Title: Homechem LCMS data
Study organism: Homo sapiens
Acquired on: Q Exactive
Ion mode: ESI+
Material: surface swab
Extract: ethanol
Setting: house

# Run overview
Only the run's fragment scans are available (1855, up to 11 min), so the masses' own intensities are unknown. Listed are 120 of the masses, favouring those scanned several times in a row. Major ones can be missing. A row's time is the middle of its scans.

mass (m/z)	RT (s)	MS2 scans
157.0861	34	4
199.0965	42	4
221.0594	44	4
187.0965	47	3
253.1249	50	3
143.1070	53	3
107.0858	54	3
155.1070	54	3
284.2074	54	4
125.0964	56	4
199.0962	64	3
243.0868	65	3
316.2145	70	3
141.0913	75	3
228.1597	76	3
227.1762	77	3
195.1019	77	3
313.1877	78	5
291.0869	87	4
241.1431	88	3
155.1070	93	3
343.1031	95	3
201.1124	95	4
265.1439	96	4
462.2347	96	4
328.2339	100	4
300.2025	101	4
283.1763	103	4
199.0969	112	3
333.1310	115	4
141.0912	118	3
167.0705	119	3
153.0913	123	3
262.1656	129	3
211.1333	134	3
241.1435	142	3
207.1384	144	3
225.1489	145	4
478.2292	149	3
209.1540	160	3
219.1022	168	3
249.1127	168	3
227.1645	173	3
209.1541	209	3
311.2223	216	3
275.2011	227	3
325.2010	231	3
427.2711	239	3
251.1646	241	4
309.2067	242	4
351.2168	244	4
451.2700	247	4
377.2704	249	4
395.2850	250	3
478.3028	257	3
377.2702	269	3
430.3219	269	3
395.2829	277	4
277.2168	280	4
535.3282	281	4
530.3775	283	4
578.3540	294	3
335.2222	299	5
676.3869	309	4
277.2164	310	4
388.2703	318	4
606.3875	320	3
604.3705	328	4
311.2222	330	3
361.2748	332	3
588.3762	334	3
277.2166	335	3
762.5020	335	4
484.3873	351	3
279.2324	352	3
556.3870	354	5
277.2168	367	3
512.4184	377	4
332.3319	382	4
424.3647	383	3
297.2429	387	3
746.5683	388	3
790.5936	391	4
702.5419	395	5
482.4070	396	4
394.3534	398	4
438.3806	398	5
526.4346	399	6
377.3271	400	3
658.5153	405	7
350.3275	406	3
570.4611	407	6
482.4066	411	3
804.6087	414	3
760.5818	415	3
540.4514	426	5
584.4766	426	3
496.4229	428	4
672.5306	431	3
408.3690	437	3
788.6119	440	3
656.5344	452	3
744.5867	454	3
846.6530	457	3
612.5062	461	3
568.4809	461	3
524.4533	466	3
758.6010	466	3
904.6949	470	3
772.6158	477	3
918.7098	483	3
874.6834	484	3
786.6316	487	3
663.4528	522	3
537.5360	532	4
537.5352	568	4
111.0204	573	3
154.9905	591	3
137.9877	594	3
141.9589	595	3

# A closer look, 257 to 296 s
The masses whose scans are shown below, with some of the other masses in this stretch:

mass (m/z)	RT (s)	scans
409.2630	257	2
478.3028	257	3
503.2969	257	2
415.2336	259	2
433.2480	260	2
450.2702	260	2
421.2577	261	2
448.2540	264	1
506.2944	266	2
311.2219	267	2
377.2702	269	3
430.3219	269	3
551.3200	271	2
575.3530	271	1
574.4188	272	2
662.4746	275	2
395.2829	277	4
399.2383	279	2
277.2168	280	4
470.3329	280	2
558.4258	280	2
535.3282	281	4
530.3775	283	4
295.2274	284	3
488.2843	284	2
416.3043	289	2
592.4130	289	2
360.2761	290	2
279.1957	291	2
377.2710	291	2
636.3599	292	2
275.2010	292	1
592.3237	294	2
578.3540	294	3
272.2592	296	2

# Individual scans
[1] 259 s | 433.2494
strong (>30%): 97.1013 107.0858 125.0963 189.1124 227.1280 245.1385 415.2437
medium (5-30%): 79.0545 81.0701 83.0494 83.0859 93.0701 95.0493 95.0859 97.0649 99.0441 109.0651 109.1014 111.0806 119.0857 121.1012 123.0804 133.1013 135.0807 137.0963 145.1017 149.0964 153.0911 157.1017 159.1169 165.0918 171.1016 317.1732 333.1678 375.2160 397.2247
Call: Low-mass fragments fit 171.1016 C9H15O3+, 165.0918 C10H13O2+, 159.1169 C12H15+, 157.1017 C12H13+, 149.0964 C10H13O+, 145.1017 C11H13+, 137.0963 C9H13O+, 135.0807 C9H11O+, 133.1013 C10H13+, 125.0963 C8H13O+, 123.0804 C8H11O+, 121.1012 C9H13+, 119.0857 C9H11+, 111.0806 C7H11O+, 109.1014 C8H13+, 109.0651 C7H9O+, 107.0858 C8H11+, 99.0441 C5H7O2+, 97.1013 C7H13+, 97.0649 C6H9O+, 95.0859 C7H11+, 95.0493 C6H7O+, 93.0701 C7H9+, 83.0859 C6H11+, 83.0494 C5H7O+, 81.0701 C6H9+, 79.0545 C6H7+. Candidate ion formulas, none certain: C19H37N4O5S+ 0.13. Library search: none.

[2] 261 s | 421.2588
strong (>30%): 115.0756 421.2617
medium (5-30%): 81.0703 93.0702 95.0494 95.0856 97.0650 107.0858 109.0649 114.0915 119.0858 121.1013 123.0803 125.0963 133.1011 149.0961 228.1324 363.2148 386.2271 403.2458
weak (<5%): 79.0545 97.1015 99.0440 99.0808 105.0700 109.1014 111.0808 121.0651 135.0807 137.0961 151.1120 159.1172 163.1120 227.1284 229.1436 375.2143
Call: Best ion formula, uncertain: C24H37O6+. Another ion of the same compound would help confirm this.
Assigned peaks:
  m/z 421.2617 C24H37O6+ (precursor)
  m/z 229.1436 C12H21O4+
  m/z 227.1284 C12H19O4+
  m/z 163.1120 C11H15O+
  m/z 159.1172 C12H15+
  m/z 151.1120 C10H15O+
  m/z 149.0961 C10H13O+
  m/z 137.0961 C9H13O+
  m/z 135.0807 C9H11O+
  m/z 133.1011 C10H13+
  m/z 125.0963 C8H13O+
  m/z 123.0803 C8H11O+
  m/z 121.1013 C9H13+
  m/z 121.0651 C8H9O+
  m/z 119.0858 C9H11+
  m/z 115.0756 C6H11O2+
  m/z 111.0808 C7H11O+
  m/z 109.1014 C8H13+
  m/z 109.0649 C7H9O+
  m/z 107.0858 C8H11+
  m/z 105.0700 C8H9+
  m/z 99.0808 C6H11O+
  m/z 99.0440 C5H7O2+
  m/z 97.1015 C7H13+
  m/z 97.0650 C6H9O+
  m/z 95.0856 C7H11+
  m/z 95.0494 C6H7O+
  m/z 93.0702 C7H9+
  m/z 81.0703 C6H9+
  m/z 79.0545 C6H7+

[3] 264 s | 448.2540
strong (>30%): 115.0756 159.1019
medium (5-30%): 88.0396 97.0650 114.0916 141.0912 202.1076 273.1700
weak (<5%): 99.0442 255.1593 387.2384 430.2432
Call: Candidate ion formulas, none certain: C21H38NO9+ 0.80. Under C21H38NO9+: assigned ions: 273.1700 C14H25O5+, 202.1076 C9H16NO4+, 159.1019 C8H15O3+, 141.0912 C8H13O2+, 115.0756 C6H11O2+, 114.0916 C6H12NO+, 99.0442 C5H7O2+, 97.0650 C6H9O+, 88.0396 C3H6NO2+. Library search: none.

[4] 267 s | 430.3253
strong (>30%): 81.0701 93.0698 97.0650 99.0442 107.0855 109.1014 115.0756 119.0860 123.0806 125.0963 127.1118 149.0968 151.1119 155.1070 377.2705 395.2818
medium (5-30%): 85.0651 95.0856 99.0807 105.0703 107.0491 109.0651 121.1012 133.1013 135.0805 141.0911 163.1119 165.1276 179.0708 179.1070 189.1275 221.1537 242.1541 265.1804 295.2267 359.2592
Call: Low-mass fragments fit 165.1276 C11H17O+, 163.1119 C11H15O+, 155.1070 C9H15O2+, 151.1119 C10H15O+, 149.0968 C10H13O+, 141.0911 C8H13O2+, 135.0805 C9H11O+, 133.1013 C10H13+, 127.1118 C8H15O+, 125.0963 C8H13O+, 123.0806 C8H11O+, 121.1012 C9H13+, 119.0860 C9H11+, 115.0756 C6H11O2+, 109.1014 C8H13+, 109.0651 C7H9O+, 107.0855 C8H11+, 107.0491 C7H7O+, 105.0703 C8H9+, 99.0807 C6H11O+, 99.0442 C5H7O2+, 97.0650 C6H9O+, 95.0856 C7H11+, 93.0698 C7H9+, 85.0651 C5H9O+, 81.0701 C6H9+. No confident formula. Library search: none.

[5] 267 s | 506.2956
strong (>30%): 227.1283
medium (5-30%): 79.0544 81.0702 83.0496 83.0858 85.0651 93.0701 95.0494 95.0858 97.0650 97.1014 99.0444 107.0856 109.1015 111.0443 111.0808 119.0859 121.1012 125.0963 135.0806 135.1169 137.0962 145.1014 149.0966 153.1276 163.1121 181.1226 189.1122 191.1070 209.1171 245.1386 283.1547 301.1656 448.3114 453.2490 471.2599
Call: Likely formula C24H40O10 ([M+NH4]+, ion C24H44NO10+).
Assigned peaks:
  m/z 471.2599 C24H39O9+
  m/z 453.2490 C24H37O8+
  m/z 301.1656 C15H25O6+
  m/z 283.1547 C15H23O5+
  m/z 245.1386 C12H21O5+
  m/z 227.1283 C12H19O4+
  m/z 209.1171 C12H17O3+
  m/z 191.1070 C12H15O2+
  m/z 189.1122 C9H17O4+
  m/z 181.1226 C11H17O2+
  m/z 163.1121 C11H15O+
  m/z 153.1276 C10H17O+
  m/z 149.0966 C10H13O+
  m/z 145.1014 C11H13+
  m/z 137.0962 C9H13O+
  m/z 135.1169 C10H15+
  m/z 135.0806 C9H11O+
  m/z 125.0963 C8H13O+
  m/z 121.1012 C9H13+
  m/z 119.0859 C9H11+
  m/z 111.0808 C7H11O+
  m/z 111.0443 C6H7O2+
  m/z 109.1015 C8H13+
  m/z 107.0856 C8H11+
  m/z 99.0444 C5H7O2+
  m/z 97.1014 C7H13+
  m/z 97.0650 C6H9O+
  m/z 95.0858 C7H11+
  m/z 95.0494 C6H7O+
  m/z 93.0701 C7H9+
  m/z 85.0651 C5H9O+
  m/z 83.0858 C6H11+
  m/z 83.0496 C5H7O+
  m/z 81.0702 C6H9+
  m/z 79.0544 C6H7+

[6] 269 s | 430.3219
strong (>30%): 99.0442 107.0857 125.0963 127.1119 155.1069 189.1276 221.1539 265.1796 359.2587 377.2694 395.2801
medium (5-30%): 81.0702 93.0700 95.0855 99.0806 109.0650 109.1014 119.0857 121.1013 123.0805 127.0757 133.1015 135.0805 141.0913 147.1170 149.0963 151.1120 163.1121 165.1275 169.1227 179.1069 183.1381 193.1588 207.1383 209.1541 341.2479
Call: Low-mass fragments fit 169.1227 C10H17O2+, 165.1275 C11H17O+, 163.1121 C11H15O+, 155.1069 C9H15O2+, 151.1120 C10H15O+, 149.0963 C10H13O+, 147.1170 C11H15+, 141.0913 C8H13O2+, 135.0805 C9H11O+, 133.1015 C10H13+, 127.1119 C8H15O+, 127.0757 C7H11O2+, 125.0963 C8H13O+, 123.0805 C8H11O+, 121.1013 C9H13+, 119.0857 C9H11+, 109.1014 C8H13+, 109.0650 C7H9O+, 107.0857 C8H11+, 99.0806 C6H11O+, 99.0442 C5H7O2+, 95.0855 C7H11+, 93.0700 C7H9+, 81.0702 C6H9+. No confident formula. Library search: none.

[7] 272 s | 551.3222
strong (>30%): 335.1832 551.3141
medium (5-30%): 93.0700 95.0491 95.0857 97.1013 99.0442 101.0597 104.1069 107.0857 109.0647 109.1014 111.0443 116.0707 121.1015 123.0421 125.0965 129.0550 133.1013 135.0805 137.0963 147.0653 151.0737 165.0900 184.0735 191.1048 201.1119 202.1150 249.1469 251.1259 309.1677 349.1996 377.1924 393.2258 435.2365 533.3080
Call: Low-mass fragments fit 147.0653 C6H11O4+, 137.0963 C9H13O+, 135.0805 C9H11O+, 133.1013 C10H13+, 129.0550 C6H9O3+, 125.0965 C8H13O+, 121.1015 C9H13+, 116.0707 C5H10NO2+, 111.0443 C6H7O2+, 109.1014 C8H13+, 109.0647 C7H9O+, 107.0857 C8H11+, 104.1069 C5H14NO+, 101.0597 C5H9O2+, 99.0442 C5H7O2+, 97.1013 C7H13+, 95.0857 C7H11+, 95.0491 C6H7O+, 93.0700 C7H9+. No confident formula. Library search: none.

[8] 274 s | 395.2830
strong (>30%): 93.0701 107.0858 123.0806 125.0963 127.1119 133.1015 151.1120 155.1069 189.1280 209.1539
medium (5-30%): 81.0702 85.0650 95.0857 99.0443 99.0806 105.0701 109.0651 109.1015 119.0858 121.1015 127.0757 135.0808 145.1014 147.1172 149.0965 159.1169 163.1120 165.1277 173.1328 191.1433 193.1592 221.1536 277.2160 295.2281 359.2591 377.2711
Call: Neutral losses: H2O to 377.2711. Low-mass fragments fit 173.1328 C13H17+, 165.1277 C11H17O+, 163.1120 C11H15O+, 159.1169 C12H15+, 155.1069 C9H15O2+, 151.1120 C10H15O+, 149.0965 C10H13O+, 147.1172 C11H15+, 145.1014 C11H13+, 135.0808 C9H11O+, 133.1015 C10H13+, 127.1119 C8H15O+, 127.0757 C7H11O2+, 125.0963 C8H13O+, 123.0806 C8H11O+, 121.1015 C9H13+, 119.0858 C9H11+, 109.1015 C8H13+, 109.0651 C7H9O+, 107.0858 C8H11+, 105.0701 C8H9+, 99.0806 C6H11O+, 99.0443 C5H7O2+, 95.0857 C7H11+, 93.0701 C7H9+, 85.0650 C5H9O+, 81.0702 C6H9+. Candidate ion formulas, none certain: C20H43O5S+ 0.50. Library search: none.

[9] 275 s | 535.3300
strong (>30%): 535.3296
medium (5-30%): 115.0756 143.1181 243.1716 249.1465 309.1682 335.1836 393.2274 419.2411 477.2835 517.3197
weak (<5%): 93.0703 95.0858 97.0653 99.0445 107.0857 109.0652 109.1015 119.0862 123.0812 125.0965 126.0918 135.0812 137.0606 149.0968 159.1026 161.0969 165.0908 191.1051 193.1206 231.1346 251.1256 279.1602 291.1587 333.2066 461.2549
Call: Neutral losses: H2O to 517.3197. Low-mass fragments fit 149.0968 C10H13O+, 143.1181 C7H15N2O+, 135.0812 C9H11O+, 126.0918 C7H12NO+, 125.0965 C8H13O+, 123.0812 C8H11O+, 119.0862 C9H11+, 115.0756 C6H11O2+, 109.1015 C8H13+, 109.0652 C7H9O+, 107.0857 C8H11+, 99.0445 C5H7O2+, 97.0653 C6H9O+, 95.0858 C7H11+, 93.0703 C7H9+. No confident formula. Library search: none.

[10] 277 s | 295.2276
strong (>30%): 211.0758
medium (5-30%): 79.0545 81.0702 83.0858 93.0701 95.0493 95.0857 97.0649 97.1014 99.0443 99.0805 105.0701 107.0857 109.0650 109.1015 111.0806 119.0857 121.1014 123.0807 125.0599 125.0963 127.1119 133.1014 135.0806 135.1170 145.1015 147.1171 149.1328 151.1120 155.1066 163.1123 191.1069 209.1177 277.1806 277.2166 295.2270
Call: Likely formula C18H30O3 ([M+H]+, ion C18H31O3+).
Assigned peaks:
  m/z 295.2270 C18H31O3+ (precursor)
  m/z 277.2166 C18H29O2+
  m/z 209.1177 C12H17O3+
  m/z 163.1123 C11H15O+
  m/z 155.1066 C9H15O2+
  m/z 151.1120 C10H15O+
  m/z 149.1328 C11H17+
  m/z 147.1171 C11H15+
  m/z 145.1015 C11H13+
  m/z 135.1170 C10H15+
  m/z 135.0806 C9H11O+
  m/z 133.1014 C10H13+
  m/z 127.1119 C8H15O+
  m/z 125.0963 C8H13O+
  m/z 125.0599 C7H9O2+
  m/z 123.0807 C8H11O+
  m/z 121.1014 C9H13+
  m/z 119.0857 C9H11+
  m/z 111.0806 C7H11O+
  m/z 109.1015 C8H13+
  m/z 109.0650 C7H9O+
  m/z 107.0857 C8H11+
  m/z 105.0701 C8H9+
  m/z 99.0805 C6H11O+
  m/z 99.0443 C5H7O2+
  m/z 97.1014 C7H13+
  m/z 97.0649 C6H9O+
  m/z 95.0857 C7H11+
  m/z 95.0493 C6H7O+
  m/z 93.0701 C7H9+
  m/z 83.0858 C6H11+
  m/z 81.0702 C6H9+
  m/z 79.0545 C6H7+

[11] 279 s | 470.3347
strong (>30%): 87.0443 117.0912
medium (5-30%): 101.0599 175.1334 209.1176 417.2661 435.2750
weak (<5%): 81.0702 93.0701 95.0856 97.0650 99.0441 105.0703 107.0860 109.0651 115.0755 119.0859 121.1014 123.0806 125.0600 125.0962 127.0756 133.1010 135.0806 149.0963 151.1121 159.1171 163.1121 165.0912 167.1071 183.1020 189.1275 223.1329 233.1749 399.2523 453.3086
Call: Likely formula C22H44O9 ([M+NH4]+, ion C22H48NO9+).
Assigned peaks:
  m/z 209.1176 C12H17O3+
  m/z 175.1334 C9H19O3+
  m/z 117.0912 C6H13O2+
  m/z 109.0651 C7H9O+
  m/z 101.0599 C5H9O2+
  m/z 99.0441 C5H7O2+
  m/z 95.0856 C7H11+
  m/z 87.0443 C4H7O2+

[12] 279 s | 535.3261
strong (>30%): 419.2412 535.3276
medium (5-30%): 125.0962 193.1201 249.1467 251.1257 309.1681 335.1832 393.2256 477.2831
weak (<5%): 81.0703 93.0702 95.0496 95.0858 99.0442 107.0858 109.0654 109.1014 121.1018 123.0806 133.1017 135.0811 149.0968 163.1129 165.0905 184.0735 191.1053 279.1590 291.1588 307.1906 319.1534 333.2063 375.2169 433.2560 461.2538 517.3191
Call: Best ion formula, uncertain: C28H48NaO8+. A better scan would help confirm this.
Assigned peaks:
  m/z 535.3276 C28H48NaO8+ (precursor)
  m/z 477.2831 C25H42NaO7+
  m/z 433.2560 C23H38NaO6+
  m/z 419.2412 C22H36NaO6+
  m/z 393.2256 C20H34NaO6+
  m/z 335.1832 C17H28NaO5+
  m/z 333.2063 C20H29O4+
  m/z 309.1681 C15H26NaO5+
  m/z 307.1906 C18H27O4+
  m/z 291.1588 C17H23O4+
  m/z 279.1590 C16H23O4+
  m/z 251.1257 C12H20NaO4+
  m/z 249.1467 C13H22NaO3+
  m/z 193.1201 C10H18NaO2+
  m/z 191.1053 C10H16NaO2+
  m/z 165.0905 C10H13O2+
  m/z 163.1129 C11H15O+
  m/z 149.0968 C10H13O+
  m/z 135.0811 C9H11O+
  m/z 133.1017 C10H13+
  m/z 125.0962 C8H13O+
  m/z 123.0806 C8H11O+
  m/z 121.1018 C9H13+
  m/z 109.1014 C8H13+
  m/z 109.0654 C7H9O+
  m/z 107.0858 C8H11+
  m/z 99.0442 C5H7O2+
  m/z 95.0858 C7H11+
  m/z 95.0496 C6H7O+
  m/z 93.0702 C7H9+
  m/z 81.0703 C6H9+

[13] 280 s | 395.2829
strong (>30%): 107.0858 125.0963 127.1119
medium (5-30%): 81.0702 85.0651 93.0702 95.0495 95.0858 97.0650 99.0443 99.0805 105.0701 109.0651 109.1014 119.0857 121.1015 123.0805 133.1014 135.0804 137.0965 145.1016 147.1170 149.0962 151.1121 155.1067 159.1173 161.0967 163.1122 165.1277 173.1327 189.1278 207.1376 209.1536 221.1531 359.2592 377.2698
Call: Low-mass fragments fit 173.1327 C13H17+, 165.1277 C11H17O+, 163.1122 C11H15O+, 159.1173 C12H15+, 155.1067 C9H15O2+, 151.1121 C10H15O+, 149.0962 C10H13O+, 147.1170 C11H15+, 145.1016 C11H13+, 137.0965 C9H13O+, 135.0804 C9H11O+, 133.1014 C10H13+, 127.1119 C8H15O+, 125.0963 C8H13O+, 123.0805 C8H11O+, 121.1015 C9H13+, 119.0857 C9H11+, 109.1014 C8H13+, 109.0651 C7H9O+, 107.0858 C8H11+, 105.0701 C8H9+, 99.0805 C6H11O+, 99.0443 C5H7O2+, 97.0650 C6H9O+, 95.0858 C7H11+, 95.0495 C6H7O+, 93.0702 C7H9+, 85.0651 C5H9O+, 81.0702 C6H9+. Candidate ion formulas, none certain: C22H40N2O2P+ 0.12; C20H43O5S+ 0.12. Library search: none.

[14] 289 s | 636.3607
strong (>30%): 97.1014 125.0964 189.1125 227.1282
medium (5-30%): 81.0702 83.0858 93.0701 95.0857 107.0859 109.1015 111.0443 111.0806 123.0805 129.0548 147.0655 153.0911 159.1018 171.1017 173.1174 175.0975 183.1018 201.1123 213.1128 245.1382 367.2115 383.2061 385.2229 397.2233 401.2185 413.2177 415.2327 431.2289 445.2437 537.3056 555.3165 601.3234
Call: Likely formula C30H50O13 ([M+NH4]+, ion C30H54NO13+).
Assigned peaks:
  m/z 601.3234 C30H49O12+
  m/z 555.3165 C29H47O10+
  m/z 537.3056 C29H45O9+
  m/z 445.2437 C22H37O9+
  m/z 431.2289 C21H35O9+
  m/z 415.2327 C21H35O8+
  m/z 413.2177 C21H33O8+
  m/z 401.2185 C20H33O8+
  m/z 397.2233 C21H33O7+
  m/z 385.2229 C20H33O7+
  m/z 383.2061 C20H31O7+
  m/z 367.2115 C20H31O6+
  m/z 245.1382 C12H21O5+
  m/z 227.1282 C12H19O4+
  m/z 213.1128 C11H17O4+
  m/z 201.1123 C10H17O4+
  m/z 189.1125 C9H17O4+
  m/z 183.1018 C10H15O3+
  m/z 175.0975 C8H15O4+
  m/z 173.1174 C9H17O3+
  m/z 171.1017 C9H15O3+
  m/z 159.1018 C8H15O3+
  m/z 153.0911 C9H13O2+
  m/z 147.0655 C6H11O4+
  m/z 129.0548 C6H9O3+
  m/z 125.0964 C8H13O+
  m/z 123.0805 C8H11O+
  m/z 111.0806 C7H11O+
  m/z 111.0443 C6H7O2+
  m/z 109.1015 C8H13+
  m/z 107.0859 C8H11+
  m/z 97.1014 C7H13+
  m/z 95.0857 C7H11+
  m/z 93.0701 C7H9+
  m/z 83.0858 C6H11+
  m/z 81.0702 C6H9+

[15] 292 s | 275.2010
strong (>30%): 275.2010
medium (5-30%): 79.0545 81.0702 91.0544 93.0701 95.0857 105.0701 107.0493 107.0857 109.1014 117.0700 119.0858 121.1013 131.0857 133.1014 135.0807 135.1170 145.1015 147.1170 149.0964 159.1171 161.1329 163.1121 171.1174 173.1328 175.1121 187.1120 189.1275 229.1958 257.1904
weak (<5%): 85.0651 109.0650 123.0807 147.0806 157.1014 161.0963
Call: The ion is C18H27O2+. Likely class: Fatty Acyls.
Assigned peaks:
  m/z 275.2010 C18H27O2+ (precursor)
  m/z 257.1904 C18H25O+
  m/z 229.1958 C17H25+
  m/z 189.1275 C13H17O+
  m/z 187.1120 C13H15O+
  m/z 175.1121 C12H15O+
  m/z 173.1328 C13H17+
  m/z 171.1174 C13H15+
  m/z 163.1121 C11H15O+
  m/z 161.1329 C12H17+
  m/z 161.0963 C11H13O+
  m/z 159.1171 C12H15+
  m/z 157.1014 C12H13+
  m/z 149.0964 C10H13O+
  m/z 147.1170 C11H15+
  m/z 147.0806 C10H11O+
  m/z 145.1015 C11H13+
  m/z 135.1170 C10H15+
  m/z 135.0807 C9H11O+
  m/z 133.1014 C10H13+
  m/z 131.0857 C10H11+
  m/z 123.0807 C8H11O+
  m/z 121.1013 C9H13+
  m/z 119.0858 C9H11+
  m/z 117.0700 C9H9+
  m/z 109.1014 C8H13+
  m/z 109.0650 C7H9O+
  m/z 107.0857 C8H11+
  m/z 107.0493 C7H7O+
  m/z 105.0701 C8H9+
  m/z 95.0857 C7H11+
  m/z 93.0701 C7H9+
  m/z 91.0544 C7H7+
  m/z 85.0651 C5H9O+
  m/z 81.0702 C6H9+
  m/z 79.0545 C6H7+

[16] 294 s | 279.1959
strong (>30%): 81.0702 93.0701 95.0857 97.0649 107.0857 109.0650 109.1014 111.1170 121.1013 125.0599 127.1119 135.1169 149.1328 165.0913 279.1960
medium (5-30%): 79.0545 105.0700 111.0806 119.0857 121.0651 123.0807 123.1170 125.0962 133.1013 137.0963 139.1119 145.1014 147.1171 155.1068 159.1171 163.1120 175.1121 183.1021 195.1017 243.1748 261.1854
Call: The ion is C17H27O3+.
Assigned peaks:
  m/z 279.1960 C17H27O3+ (precursor)
  m/z 261.1854 C17H25O2+
  m/z 243.1748 C17H23O+
  m/z 195.1017 C11H15O3+
  m/z 183.1021 C10H15O3+
  m/z 175.1121 C12H15O+
  m/z 165.0913 C10H13O2+
  m/z 163.1120 C11H15O+
  m/z 159.1171 C12H15+
  m/z 155.1068 C9H15O2+
  m/z 149.1328 C11H17+
  m/z 147.1171 C11H15+
  m/z 145.1014 C11H13+
  m/z 139.1119 C9H15O+
  m/z 137.0963 C9H13O+
  m/z 135.1169 C10H15+
  m/z 133.1013 C10H13+
  m/z 127.1119 C8H15O+
  m/z 125.0962 C8H13O+
  m/z 125.0599 C7H9O2+
  m/z 123.1170 C9H15+
  m/z 123.0807 C8H11O+
  m/z 121.1013 C9H13+
  m/z 121.0651 C8H9O+
  m/z 119.0857 C9H11+
  m/z 111.1170 C8H15+
  m/z 111.0806 C7H11O+
  m/z 109.1014 C8H13+
  m/z 109.0650 C7H9O+
  m/z 107.0857 C8H11+
  m/z 105.0700 C8H9+
  m/z 97.0649 C6H9O+
  m/z 95.0857 C7H11+
  m/z 93.0701 C7H9+
  m/z 81.0702 C6H9+
  m/z 79.0545 C6H7+

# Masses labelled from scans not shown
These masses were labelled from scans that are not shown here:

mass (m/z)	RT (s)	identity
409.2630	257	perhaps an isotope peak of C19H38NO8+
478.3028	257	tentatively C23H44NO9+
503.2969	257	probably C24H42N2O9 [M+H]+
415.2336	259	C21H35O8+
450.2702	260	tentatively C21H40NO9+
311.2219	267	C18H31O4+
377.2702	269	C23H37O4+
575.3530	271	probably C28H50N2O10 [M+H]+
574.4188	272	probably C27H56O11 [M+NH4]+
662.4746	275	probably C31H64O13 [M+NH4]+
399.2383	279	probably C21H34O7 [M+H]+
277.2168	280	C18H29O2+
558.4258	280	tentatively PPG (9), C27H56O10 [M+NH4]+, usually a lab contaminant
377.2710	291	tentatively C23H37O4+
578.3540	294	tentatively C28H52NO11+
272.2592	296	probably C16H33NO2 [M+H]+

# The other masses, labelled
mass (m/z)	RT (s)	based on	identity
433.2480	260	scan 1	no label
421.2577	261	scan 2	tentatively C24H37O6+
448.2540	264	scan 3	no label
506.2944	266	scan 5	probably C24H40O10 [M+NH4]+
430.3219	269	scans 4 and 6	no label
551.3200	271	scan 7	no label
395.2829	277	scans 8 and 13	no label
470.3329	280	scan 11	probably C22H44O9 [M+NH4]+
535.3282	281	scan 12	tentatively C28H48NaO8+
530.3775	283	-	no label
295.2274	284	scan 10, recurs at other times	probably C18H30O3 [M+H]+ (perhaps background, or a peak's tail)
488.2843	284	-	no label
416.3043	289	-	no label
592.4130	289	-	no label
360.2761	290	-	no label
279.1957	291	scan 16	C17H27O3+
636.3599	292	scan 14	probably C30H50O13 [M+NH4]+
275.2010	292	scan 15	C18H27O2+
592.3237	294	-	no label